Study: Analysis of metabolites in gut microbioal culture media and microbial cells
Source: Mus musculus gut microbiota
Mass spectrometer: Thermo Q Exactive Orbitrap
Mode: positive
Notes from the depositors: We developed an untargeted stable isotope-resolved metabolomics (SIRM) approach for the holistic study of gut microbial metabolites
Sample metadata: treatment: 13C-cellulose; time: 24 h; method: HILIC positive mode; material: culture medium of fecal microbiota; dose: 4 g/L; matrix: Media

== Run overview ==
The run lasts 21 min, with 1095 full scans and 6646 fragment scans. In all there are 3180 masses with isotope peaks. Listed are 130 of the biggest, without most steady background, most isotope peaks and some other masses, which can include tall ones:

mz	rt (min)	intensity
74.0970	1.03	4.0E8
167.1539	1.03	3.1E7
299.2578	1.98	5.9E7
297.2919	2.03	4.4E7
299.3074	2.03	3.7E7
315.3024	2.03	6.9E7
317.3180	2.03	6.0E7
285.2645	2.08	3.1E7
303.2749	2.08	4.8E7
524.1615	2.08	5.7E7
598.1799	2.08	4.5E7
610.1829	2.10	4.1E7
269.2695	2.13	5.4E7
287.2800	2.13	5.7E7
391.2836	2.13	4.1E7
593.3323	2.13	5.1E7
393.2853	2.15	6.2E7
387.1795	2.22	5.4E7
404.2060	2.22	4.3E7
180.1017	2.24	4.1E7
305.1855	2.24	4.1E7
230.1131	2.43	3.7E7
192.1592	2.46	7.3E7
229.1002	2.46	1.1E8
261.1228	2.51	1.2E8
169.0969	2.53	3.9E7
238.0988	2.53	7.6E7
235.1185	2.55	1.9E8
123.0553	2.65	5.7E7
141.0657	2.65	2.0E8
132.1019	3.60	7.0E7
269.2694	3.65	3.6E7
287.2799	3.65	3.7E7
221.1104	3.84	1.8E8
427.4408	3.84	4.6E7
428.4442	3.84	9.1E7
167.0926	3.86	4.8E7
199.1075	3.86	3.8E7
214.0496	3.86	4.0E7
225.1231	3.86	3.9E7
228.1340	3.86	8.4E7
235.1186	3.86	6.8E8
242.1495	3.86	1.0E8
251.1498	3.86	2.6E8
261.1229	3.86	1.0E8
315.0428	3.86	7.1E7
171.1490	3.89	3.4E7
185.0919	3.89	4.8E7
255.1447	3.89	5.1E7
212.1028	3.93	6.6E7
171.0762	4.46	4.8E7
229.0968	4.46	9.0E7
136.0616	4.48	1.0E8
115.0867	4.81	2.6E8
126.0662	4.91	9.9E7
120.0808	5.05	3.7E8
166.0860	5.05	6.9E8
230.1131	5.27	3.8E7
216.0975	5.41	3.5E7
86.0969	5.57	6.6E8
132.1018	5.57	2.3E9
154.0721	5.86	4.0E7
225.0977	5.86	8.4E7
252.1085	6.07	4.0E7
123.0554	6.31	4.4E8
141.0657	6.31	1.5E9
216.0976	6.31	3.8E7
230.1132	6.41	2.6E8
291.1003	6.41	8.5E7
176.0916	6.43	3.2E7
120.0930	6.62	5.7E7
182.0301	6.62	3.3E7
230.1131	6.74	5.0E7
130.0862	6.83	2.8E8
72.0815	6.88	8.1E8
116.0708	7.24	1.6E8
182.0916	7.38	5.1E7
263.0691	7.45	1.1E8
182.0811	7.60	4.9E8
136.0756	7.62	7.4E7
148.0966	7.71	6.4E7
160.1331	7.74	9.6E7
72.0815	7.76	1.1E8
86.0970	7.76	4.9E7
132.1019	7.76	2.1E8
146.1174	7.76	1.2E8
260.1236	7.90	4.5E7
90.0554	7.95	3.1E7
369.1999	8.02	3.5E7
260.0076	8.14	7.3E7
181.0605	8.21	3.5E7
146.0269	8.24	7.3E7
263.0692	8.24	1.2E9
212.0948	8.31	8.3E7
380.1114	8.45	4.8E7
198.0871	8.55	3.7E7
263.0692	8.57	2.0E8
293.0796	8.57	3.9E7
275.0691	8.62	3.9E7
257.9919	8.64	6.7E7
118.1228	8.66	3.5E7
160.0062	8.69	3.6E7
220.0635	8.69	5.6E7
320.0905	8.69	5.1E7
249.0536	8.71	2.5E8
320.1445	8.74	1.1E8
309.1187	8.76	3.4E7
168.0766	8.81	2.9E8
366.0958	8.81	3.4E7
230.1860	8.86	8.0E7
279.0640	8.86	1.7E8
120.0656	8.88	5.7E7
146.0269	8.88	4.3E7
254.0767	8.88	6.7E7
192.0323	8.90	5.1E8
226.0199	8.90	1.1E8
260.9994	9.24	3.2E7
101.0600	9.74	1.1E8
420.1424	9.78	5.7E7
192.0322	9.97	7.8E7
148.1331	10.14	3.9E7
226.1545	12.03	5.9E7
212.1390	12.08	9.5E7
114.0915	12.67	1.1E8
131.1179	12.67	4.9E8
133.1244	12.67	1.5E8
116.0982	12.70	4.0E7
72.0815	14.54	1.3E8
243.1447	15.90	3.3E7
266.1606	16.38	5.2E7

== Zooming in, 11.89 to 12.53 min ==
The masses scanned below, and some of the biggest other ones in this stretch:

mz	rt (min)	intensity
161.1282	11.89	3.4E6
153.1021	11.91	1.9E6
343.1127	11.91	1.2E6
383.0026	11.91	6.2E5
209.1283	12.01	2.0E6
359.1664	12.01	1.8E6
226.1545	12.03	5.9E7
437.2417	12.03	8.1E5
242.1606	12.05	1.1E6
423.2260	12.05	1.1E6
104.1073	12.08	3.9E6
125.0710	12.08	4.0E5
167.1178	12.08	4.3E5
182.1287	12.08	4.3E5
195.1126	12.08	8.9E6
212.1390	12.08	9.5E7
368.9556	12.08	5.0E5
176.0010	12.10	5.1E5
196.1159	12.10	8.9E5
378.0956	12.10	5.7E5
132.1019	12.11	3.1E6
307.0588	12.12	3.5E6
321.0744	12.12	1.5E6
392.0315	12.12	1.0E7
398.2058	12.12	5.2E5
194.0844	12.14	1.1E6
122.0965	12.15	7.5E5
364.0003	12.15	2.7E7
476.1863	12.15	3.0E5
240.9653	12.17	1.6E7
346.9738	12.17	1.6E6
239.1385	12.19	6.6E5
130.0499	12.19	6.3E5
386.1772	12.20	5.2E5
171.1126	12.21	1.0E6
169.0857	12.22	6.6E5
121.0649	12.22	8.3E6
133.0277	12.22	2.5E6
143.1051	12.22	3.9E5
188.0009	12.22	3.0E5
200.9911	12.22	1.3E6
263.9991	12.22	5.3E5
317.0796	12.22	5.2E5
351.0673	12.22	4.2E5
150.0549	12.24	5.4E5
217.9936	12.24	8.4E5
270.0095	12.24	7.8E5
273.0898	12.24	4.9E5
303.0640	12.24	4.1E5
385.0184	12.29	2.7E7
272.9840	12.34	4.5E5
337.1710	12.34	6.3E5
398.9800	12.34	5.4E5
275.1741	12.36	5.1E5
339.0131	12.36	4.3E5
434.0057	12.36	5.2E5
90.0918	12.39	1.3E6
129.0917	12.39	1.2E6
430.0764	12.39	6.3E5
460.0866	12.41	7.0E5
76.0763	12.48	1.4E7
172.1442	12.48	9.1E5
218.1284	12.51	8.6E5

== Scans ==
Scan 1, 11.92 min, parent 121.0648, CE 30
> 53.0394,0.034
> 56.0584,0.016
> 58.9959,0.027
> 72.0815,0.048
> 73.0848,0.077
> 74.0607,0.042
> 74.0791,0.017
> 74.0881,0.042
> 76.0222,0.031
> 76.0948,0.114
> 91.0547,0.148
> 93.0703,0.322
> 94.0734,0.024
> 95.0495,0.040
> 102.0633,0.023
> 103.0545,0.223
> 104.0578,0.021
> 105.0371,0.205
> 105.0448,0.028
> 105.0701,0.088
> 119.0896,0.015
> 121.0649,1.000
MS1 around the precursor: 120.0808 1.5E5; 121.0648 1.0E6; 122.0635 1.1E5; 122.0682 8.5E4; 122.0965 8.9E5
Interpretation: Ion formula C8H9O+; adduct and structure open.
Peak assignments: 121.0649 C8H9O+ precursor; 103.0545 C8H7+ loss of H2O; 95.0495 C6H7O+ loss of C2H2; 93.0703 C7H9+ loss of CO; 91.0547 C7H7+ loss of CH2O; 53.0394 C4H5+ loss of C4H4O

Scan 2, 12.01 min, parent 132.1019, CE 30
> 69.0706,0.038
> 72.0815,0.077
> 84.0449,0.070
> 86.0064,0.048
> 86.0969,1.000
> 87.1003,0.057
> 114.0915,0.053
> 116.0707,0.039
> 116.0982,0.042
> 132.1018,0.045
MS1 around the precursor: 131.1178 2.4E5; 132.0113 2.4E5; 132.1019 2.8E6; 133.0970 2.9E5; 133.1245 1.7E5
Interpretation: Likely formula C6H13NO2 ([M+H]+, ion C6H14NO2+).
Peak assignments: 132.1018 C6H14NO2+ precursor; 114.0915 C6H12NO+ loss of H2O; 86.0969 C5H12N+ loss of CH2O2; 84.0449 C4H6NO+; 72.0815 C4H10N+ loss of C2H4O2
Chance of each structure for C6H13NO2 [M+H]+: Leucine, CC(C)CC(N)C(=O)O: 0.31; Isoleucine, CCC(C)C(N)C(=O)O: 0.05; none of these: 0.64

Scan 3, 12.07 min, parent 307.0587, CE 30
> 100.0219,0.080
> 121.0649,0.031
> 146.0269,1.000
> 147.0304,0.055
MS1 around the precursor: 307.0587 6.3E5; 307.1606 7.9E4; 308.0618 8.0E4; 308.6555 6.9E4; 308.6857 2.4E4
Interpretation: Likely formula C10H14N2O7S ([M+H]+, ion C10H15N2O7S+). Likely class: Carboxylic acids and derivatives.
Peak assignments: 146.0269 C5H8NO2S+; 100.0219 C4H6NS+
Chance of each structure for C10H14N2O7S [M+H]+: O=C(O)CC(NC(=O)C1CSCC(C(=O)O)N1)C(=O)O (in silico): 0.09; CC1(C(=O)NC(CC(=O)O)C(=O)O)NC(C(=O)O)CS1 (in silico): 0.08; none of these: 0.83

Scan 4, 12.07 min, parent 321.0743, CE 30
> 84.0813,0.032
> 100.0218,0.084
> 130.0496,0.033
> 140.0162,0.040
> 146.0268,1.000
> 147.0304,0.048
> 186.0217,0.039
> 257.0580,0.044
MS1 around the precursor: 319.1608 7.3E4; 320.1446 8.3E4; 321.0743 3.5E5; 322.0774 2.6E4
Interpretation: Likely formula C11H16N2O7S ([M+H]+, ion C11H17N2O7S+). Likely class: Carboxylic acids and derivatives.
Peak assignments: 146.0268 C5H8NO2S+; 140.0162 C6H6NOS+; 100.0218 C4H6NS+
Chance of each structure for C11H16N2O7S [M+H]+: CC1(C(=O)NC(CCC(=O)O)C(=O)O)NC(C(=O)O)CS1 (in silico): 0.11; O=C(O)CCC(NC(=O)C1CSCC(C(=O)O)N1)C(=O)O (in silico): 0.06; none of these: 0.83

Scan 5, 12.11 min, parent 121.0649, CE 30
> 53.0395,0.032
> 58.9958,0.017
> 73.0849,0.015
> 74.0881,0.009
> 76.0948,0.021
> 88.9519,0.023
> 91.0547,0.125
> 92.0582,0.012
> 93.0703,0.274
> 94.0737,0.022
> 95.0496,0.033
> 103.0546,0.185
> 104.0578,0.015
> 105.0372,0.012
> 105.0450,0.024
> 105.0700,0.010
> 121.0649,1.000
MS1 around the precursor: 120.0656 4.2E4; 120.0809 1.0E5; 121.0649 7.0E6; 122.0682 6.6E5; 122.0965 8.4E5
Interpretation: Ion formula C8H9O+; adduct and structure open.
Peak assignments: 121.0649 C8H9O+ precursor; 103.0546 C8H7+ loss of H2O; 95.0496 C6H7O+ loss of C2H2; 93.0703 C7H9+ loss of CO; 91.0547 C7H7+ loss of CH2O; 53.0395 C4H5+ loss of C4H4O

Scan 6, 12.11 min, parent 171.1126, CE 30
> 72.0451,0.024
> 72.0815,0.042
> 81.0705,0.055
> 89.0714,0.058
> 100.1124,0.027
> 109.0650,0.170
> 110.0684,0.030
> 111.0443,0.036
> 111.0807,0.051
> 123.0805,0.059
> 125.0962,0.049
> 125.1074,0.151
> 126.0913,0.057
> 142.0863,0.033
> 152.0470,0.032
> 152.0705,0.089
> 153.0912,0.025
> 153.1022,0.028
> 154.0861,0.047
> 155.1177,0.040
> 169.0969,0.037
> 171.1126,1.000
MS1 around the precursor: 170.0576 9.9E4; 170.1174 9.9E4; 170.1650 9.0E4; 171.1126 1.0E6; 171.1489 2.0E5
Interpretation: Likely formula C8H14N2O2 ([M+H]+, ion C8H15N2O2+).
Peak assignments: 171.1126 C8H15N2O2+ precursor; 154.0861 C8H12NO2+ loss of NH3; 153.1022 C8H13N2O+ loss of H2O; 142.0863 C7H12NO2+ loss of CH3N; 126.0913 C7H12NO+ loss of CH3NO; 125.1074 C7H13N2+ loss of CH2O2; 111.0807 C7H11O+ loss of CH4N2O; 111.0443 C6H7O2+ loss of C2H8N2; 109.0650 C7H9O+ loss of CH6N2O; 100.1124 C6H14N+ loss of C2HNO2; 89.0714 C3H9N2O+ loss of C5H6O; 81.0705 C6H9+ loss of C2H6N2O2; 72.0815 C4H10N+ loss of C4H5NO2; 72.0451 C3H6NO+ loss of C5H9NO
Chance of each structure for C8H14N2O2 [M+H]+: 2-methyl-5-propan-2-yl-2,5-dihydropyrazine-3,6-diol, CC1N=C(O)C(C(C)C)N=C1O: 0.16; 1,5-diazecane-2,6-dione, O=C1CCCCNC(=O)CCN1: 0.03; none of these: 0.81

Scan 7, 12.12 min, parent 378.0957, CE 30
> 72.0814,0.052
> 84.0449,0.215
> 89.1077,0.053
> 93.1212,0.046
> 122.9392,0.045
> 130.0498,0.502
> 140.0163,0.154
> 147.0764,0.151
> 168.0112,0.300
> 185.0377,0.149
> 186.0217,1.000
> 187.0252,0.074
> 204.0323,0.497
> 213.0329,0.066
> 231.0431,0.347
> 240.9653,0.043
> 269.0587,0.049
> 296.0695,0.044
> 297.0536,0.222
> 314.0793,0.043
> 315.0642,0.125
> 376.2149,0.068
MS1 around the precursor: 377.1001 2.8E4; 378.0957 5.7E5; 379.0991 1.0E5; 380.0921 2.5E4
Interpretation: Likely formula C13H19N3O8S ([M+H]+, ion C13H20N3O8S+). Likely class: Carboxylic acids and derivatives.
Peak assignments: 315.0642 C12H15N2O6S+ loss of CH5NO2; 297.0536 C12H13N2O5S+; 296.0695 C12H14N3O4S+; 269.0587 C11H13N2O4S+; 231.0431 C8H11N2O4S+; 213.0329 C8H9N2O3S+; 204.0323 C7H10NO4S+; 186.0217 C7H8NO3S+; 185.0377 C7H9N2O2S+; 168.0112 C7H6NO2S+; 147.0764 C5H11N2O3+; 140.0163 C6H6NOS+; 130.0498 C5H8NO3+; 89.1077 C4H13N2+; 84.0449 C4H6NO+; 72.0814 C4H10N+

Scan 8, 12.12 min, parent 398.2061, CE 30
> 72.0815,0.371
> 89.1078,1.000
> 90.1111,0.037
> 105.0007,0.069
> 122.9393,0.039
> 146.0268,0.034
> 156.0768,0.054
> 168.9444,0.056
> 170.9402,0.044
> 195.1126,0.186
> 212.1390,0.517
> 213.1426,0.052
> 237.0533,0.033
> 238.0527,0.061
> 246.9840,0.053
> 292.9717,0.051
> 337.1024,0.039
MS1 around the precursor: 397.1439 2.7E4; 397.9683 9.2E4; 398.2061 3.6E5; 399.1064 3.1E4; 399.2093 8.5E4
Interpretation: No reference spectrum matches. No confident formula. Small ions: 156.0768 C6H10N3O2+, 89.1078 C4H13N2+, 72.0815 C4H10N+.

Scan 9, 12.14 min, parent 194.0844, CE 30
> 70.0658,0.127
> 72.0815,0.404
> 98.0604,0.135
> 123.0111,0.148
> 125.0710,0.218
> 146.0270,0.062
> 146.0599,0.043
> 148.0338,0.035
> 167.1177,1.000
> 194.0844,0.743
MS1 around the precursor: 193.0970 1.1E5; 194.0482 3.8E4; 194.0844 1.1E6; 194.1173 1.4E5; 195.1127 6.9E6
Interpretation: Ion formula probably C7H16NO3S+.

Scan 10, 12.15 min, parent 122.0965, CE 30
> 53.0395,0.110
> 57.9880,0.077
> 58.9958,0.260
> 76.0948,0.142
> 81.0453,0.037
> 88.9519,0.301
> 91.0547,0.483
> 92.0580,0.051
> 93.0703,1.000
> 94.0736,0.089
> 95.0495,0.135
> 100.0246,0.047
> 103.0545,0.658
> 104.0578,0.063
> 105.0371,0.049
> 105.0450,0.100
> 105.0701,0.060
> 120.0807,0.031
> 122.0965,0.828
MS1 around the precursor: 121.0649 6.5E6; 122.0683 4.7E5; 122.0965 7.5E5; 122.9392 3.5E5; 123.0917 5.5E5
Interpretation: Ion formula probably C8H12N+.

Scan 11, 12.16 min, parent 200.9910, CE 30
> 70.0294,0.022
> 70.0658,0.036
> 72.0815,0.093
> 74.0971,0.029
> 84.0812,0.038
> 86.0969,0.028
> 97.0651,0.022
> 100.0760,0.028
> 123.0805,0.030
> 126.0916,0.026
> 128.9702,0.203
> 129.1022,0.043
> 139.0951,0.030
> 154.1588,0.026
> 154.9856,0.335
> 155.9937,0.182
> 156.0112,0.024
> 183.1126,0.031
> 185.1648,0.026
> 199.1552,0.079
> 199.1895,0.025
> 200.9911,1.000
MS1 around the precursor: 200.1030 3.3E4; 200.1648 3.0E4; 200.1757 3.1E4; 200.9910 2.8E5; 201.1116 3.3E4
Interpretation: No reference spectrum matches. No confident formula. Precursor loses CH2O2 to 154.9856.

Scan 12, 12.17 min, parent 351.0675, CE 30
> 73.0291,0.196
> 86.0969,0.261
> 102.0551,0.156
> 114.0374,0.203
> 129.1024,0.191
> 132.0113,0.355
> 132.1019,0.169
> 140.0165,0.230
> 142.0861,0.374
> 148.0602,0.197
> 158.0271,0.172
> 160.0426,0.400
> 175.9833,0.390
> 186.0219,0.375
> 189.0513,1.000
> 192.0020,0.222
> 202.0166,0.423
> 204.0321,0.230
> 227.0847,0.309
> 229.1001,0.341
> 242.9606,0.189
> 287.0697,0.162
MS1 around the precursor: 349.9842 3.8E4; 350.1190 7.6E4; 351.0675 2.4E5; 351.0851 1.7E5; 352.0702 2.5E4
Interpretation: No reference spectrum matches. Tentative formulas, best first: C12H19N2O6S2+, score 0.37. Small ions: 102.0551 C4H8NO2+, 86.0969 C5H12N+, 73.0291 C3H5O2+.

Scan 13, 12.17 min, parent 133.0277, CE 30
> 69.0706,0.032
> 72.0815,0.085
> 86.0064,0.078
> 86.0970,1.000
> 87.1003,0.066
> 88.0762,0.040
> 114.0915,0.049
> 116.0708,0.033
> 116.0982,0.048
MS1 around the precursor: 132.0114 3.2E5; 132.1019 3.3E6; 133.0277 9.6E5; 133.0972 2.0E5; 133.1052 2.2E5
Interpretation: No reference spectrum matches. No confident formula.

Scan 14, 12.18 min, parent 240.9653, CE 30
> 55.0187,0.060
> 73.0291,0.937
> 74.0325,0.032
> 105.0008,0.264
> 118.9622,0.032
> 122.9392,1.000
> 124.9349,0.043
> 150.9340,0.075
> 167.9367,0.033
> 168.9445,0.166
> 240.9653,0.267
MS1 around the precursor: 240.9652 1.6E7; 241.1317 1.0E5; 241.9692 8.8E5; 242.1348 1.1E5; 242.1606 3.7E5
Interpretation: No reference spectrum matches. Tentative formulas, best first: C5H7O7P2+, score 0.32. Small ions: 73.0291 C3H5O2+, 55.0187 C3H3O+.

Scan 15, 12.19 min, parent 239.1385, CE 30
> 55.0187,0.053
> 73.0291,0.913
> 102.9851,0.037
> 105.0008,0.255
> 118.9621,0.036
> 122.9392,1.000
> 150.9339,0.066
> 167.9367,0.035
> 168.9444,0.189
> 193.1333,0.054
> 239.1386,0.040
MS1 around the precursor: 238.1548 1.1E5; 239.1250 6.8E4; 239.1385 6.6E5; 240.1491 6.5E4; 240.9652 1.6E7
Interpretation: Ion formula probably C12H19N2O3+. This scan alone may not settle the call. Some main peaks are unassigned, so the spectrum may be mixed.

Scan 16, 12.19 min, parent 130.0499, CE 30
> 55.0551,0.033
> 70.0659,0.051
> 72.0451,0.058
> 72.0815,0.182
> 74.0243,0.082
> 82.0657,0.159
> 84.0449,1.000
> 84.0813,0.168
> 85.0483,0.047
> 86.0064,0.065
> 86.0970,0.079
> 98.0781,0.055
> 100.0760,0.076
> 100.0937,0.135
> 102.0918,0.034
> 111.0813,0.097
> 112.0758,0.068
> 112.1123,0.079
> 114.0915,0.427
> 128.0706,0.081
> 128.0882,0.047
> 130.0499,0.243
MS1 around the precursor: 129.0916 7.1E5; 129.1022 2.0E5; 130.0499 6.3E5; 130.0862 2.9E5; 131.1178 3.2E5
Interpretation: Likely formula C5H7NO3 ([M+H]+, ion C5H8NO3+).

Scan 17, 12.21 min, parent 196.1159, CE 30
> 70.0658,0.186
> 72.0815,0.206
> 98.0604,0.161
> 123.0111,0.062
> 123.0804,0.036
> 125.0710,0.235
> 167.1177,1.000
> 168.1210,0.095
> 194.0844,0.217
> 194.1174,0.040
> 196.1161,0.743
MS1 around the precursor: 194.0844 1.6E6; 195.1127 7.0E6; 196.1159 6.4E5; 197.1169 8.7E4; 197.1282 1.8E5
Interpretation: Likely formula C10H14N2O2 ([M+H]+, ion C10H15N2O2+). What was isolated is the M+1 isotope of that ion.

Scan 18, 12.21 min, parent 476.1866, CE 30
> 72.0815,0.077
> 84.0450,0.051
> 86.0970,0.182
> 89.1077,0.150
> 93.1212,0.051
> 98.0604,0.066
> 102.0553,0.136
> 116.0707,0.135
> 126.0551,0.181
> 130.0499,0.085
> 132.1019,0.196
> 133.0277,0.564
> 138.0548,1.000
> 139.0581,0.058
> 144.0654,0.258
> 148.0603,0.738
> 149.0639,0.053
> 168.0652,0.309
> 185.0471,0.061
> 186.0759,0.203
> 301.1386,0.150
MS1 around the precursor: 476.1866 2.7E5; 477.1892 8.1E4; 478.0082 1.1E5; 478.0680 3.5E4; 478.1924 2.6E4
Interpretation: Formula C19H29N3O11, ion [M+H]+. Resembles (anNAM)-Ae (CC(=O)NC1C2OCC(O2)C(O)C1OC(C)C(=O)NC(C)C(=O)NC(CCC(=O)O)C(=O)O) but not peak for peak; possibly an isomer. Belongs to Carboxylic acids and derivatives.
Peak assignments: 301.1386 C13H21N2O6+; 186.0759 C8H12NO4+; 168.0652 C8H10NO3+; 148.0603 C5H10NO4+; 144.0654 C6H10NO3+; 138.0548 C7H8NO2+; 130.0499 C5H8NO3+; 126.0551 C6H8NO2+; 116.0707 C5H10NO2+; 102.0553 C4H8NO2+; 98.0604 C5H8NO+

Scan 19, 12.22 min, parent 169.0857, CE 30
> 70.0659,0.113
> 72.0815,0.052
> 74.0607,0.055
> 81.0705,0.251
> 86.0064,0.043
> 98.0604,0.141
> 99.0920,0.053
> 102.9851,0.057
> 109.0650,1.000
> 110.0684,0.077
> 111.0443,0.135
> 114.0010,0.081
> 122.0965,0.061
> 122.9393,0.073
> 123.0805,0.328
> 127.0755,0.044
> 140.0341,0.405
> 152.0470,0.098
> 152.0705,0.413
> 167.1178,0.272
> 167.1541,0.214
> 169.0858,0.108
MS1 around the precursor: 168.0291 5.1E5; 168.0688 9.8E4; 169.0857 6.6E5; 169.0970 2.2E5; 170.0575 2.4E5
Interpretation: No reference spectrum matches. No confident formula. Precursor loses CH2O2 to 123.0805, C2H4O2 to 109.0650. Small ions: 99.0920 C5H11N2+, 98.0604 C5H8NO+, 81.0705 C6H9+, 74.0607 C3H8NO+.

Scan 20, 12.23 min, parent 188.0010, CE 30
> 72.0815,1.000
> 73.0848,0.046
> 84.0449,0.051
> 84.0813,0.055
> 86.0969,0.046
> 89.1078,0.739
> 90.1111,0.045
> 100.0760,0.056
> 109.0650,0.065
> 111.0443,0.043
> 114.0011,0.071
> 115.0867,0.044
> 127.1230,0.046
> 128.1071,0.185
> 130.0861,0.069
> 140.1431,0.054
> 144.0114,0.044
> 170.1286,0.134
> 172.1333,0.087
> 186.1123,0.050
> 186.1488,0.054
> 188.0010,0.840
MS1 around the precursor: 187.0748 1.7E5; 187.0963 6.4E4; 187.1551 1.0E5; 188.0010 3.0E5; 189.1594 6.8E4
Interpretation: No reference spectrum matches. No confident formula. Small ions: 84.0449 C4H6NO+.

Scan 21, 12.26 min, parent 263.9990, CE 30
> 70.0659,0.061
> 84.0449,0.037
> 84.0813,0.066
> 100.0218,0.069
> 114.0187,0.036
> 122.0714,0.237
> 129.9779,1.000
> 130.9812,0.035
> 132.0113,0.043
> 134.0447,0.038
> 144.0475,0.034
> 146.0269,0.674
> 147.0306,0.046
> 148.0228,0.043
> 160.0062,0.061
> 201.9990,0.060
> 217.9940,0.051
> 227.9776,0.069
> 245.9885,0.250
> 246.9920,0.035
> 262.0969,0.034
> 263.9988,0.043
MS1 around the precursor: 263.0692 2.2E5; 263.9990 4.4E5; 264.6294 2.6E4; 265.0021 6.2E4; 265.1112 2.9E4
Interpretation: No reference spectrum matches. Tentative formulas, best first: C8H10NO5S2+, score 0.72. Top candidate: [M+H]+ of C8H9NO5S2. Assuming C8H10NO5S2+: fragments: 245.9885 C8H8NO4S2+, 227.9776 C8H6NO3S2+, 217.9940 C7H8NO3S2+, 201.9990 C7H8NO2S2+, 160.0062 C5H6NO3S+, 146.0269 C5H8NO2S+, 132.0113 C4H6NO2S+, 100.0218 C4H6NS+, 84.0813 C5H10N+, 70.0659 C4H8N+. Precursor loses H2O to 245.9885.

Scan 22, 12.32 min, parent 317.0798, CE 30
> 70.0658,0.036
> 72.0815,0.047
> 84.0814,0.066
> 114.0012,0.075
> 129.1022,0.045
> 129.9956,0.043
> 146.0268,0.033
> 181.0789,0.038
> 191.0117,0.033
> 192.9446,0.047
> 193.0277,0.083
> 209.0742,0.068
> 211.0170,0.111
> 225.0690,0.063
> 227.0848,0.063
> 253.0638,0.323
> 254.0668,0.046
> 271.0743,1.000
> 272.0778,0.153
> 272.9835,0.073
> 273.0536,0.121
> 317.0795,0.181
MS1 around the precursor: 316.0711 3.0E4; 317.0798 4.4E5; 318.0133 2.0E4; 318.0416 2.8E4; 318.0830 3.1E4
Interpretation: Likely formula C12H16N2O6S ([M+H]+, ion C12H17N2O6S+).
Peak assignments: 317.0795 C12H17N2O6S+ precursor; 273.0536 C10H13N2O5S+ loss of C2H4O; 271.0743 C11H15N2O4S+ loss of CH2O2; 253.0638 C11H13N2O3S+ loss of CH2O2 + H2O; 227.0848 C10H15N2O2S+ loss of C2H2O4; 225.0690 C10H13N2O2S+ loss of C2H4O4; 211.0170 C8H7N2O3S+; 209.0742 C10H13N2OS+; 193.0277 C5H9N2O4S+; 129.9956 C4H4NO2S+; 129.1022 C6H13N2O+; 114.0012 C4H4NOS+; 84.0814 C5H10N+; 72.0815 C4H10N+

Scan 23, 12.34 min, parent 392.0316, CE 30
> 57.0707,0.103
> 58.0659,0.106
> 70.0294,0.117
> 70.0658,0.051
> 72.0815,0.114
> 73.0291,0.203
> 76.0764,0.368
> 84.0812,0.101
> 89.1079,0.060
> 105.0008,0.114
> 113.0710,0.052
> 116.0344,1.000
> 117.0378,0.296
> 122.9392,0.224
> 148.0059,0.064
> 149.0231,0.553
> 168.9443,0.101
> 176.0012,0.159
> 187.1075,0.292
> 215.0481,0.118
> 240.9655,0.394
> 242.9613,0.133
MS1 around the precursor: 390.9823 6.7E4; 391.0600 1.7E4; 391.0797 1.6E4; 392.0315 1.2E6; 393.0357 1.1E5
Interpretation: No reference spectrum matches. Tentative formulas, best first: C11H14N5O7S2+, score 0.18. Small ions: 116.0344 C4H6NO3+, 113.0710 C5H9N2O+, 89.1079 C4H13N2+, 84.0812 C5H10N+, 76.0764 C3H10NO+, 73.0291 C3H5O2+, 72.0815 C4H10N+, 70.0658 C4H8N+, 70.0294 C3H4NO+, 58.0659 C3H8N+, 57.0707 C4H9+.

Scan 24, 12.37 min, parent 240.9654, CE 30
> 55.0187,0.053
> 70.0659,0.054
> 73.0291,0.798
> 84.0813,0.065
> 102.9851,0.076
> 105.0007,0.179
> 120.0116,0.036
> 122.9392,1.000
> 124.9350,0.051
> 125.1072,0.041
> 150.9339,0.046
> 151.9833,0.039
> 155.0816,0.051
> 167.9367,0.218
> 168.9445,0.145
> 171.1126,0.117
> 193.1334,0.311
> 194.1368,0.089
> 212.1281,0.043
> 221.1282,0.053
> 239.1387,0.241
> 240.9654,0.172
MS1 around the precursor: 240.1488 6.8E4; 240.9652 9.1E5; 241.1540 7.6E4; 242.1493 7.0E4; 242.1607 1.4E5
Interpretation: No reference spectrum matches. No confident formula. Small ions: 73.0291 C3H5O2+, 55.0187 C3H3O+.

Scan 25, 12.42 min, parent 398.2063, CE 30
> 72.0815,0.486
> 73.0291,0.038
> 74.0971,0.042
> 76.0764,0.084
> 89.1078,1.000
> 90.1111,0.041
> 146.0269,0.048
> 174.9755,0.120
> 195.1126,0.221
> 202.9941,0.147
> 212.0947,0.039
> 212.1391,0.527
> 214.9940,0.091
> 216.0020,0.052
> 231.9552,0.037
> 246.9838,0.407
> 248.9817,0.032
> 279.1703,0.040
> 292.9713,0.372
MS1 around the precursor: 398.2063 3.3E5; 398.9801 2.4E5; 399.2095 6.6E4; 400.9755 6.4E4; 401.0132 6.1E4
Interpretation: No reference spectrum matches. No confident formula. Small ions: 89.1078 C4H13N2+, 76.0764 C3H10NO+, 72.0815 C4H10N+.

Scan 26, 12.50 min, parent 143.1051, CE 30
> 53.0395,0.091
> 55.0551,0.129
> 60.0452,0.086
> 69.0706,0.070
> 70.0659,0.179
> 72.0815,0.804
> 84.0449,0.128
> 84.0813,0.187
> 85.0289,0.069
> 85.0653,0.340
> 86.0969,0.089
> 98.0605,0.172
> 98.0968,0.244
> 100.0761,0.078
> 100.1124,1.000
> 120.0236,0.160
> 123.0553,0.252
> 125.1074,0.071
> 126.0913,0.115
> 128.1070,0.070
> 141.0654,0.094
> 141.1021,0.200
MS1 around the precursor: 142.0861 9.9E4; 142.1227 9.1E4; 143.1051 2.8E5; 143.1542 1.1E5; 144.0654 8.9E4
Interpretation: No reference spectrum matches. No confident formula. Small ions: 100.0761 C5H10NO+, 98.0968 C6H12N+, 98.0605 C5H8NO+, 86.0969 C5H12N+, 85.0653 C5H9O+, 84.0813 C5H10N+, 84.0449 C4H6NO+, 72.0815 C4H10N+, 70.0659 C4H8N+, 69.0706 C5H9+.

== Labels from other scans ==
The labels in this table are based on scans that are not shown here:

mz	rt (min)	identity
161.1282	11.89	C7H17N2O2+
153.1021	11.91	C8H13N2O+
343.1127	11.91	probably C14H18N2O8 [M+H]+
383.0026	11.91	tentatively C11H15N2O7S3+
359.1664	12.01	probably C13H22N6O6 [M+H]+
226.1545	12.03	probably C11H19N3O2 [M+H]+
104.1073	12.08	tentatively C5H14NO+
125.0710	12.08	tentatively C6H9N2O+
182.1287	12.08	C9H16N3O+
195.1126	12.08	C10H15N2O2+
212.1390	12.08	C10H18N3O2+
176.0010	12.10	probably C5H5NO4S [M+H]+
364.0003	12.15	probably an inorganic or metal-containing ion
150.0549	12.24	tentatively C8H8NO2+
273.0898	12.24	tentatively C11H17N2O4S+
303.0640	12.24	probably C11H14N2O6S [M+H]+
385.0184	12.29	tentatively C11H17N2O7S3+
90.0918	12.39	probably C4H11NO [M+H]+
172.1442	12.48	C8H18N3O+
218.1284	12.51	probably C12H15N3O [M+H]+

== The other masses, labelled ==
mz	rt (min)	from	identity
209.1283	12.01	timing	probably [M+H-NH3]+ of the molecule that gives 226.1545 (C11H19N3O2)
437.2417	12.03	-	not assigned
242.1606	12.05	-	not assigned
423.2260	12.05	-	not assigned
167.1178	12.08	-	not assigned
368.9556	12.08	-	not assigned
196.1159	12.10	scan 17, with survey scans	probably an isotope peak of 195.1126
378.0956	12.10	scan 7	probably C13H19N3O8S [M+H]+
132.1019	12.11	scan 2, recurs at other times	probably C6H13NO2 [M+H]+ (perhaps background, or a peak's tail)
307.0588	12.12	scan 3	probably C10H14N2O7S [M+H]+
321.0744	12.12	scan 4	probably C11H16N2O7S [M+H]+
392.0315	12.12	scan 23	not assigned
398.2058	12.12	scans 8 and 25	not assigned
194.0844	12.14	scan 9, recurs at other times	tentatively C7H16NO3S+ (perhaps background, or a peak's tail)
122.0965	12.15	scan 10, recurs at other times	tentatively C8H12N+ (perhaps background, or a peak's tail)
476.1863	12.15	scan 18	tentatively (anNAM)-Ae or an isomer, C19H29N3O11 [M+H]+
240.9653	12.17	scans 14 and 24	not assigned
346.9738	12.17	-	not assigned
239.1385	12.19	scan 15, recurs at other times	tentatively C12H19N2O3+ (the spectrum may be mixed) (perhaps background, or a peak's tail)
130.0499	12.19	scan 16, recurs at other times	probably C5H7NO3 [M+H]+ (perhaps background, or a peak's tail)
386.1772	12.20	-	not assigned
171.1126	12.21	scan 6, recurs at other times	probably C8H14N2O2 [M+H]+ (perhaps background, or a peak's tail)
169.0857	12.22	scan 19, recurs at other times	not assigned (perhaps background, or a peak's tail)
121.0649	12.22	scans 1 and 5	C8H9O+
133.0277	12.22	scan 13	not assigned
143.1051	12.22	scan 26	not assigned
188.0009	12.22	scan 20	not assigned
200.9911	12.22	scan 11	not assigned
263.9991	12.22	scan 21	not assigned
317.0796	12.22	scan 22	probably C12H16N2O6S [M+H]+
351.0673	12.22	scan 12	not assigned
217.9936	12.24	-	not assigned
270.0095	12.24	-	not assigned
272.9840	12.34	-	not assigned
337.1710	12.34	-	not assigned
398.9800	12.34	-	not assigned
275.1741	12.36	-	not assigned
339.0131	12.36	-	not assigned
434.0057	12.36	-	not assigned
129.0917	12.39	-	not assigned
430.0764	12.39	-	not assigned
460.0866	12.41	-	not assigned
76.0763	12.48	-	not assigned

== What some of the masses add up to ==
- At 12.03 min, 2 masses probably come from one molecule, C11H19N3O2: 226.1545 [M+H]+ and 209.1283 [M+H-NH3]+.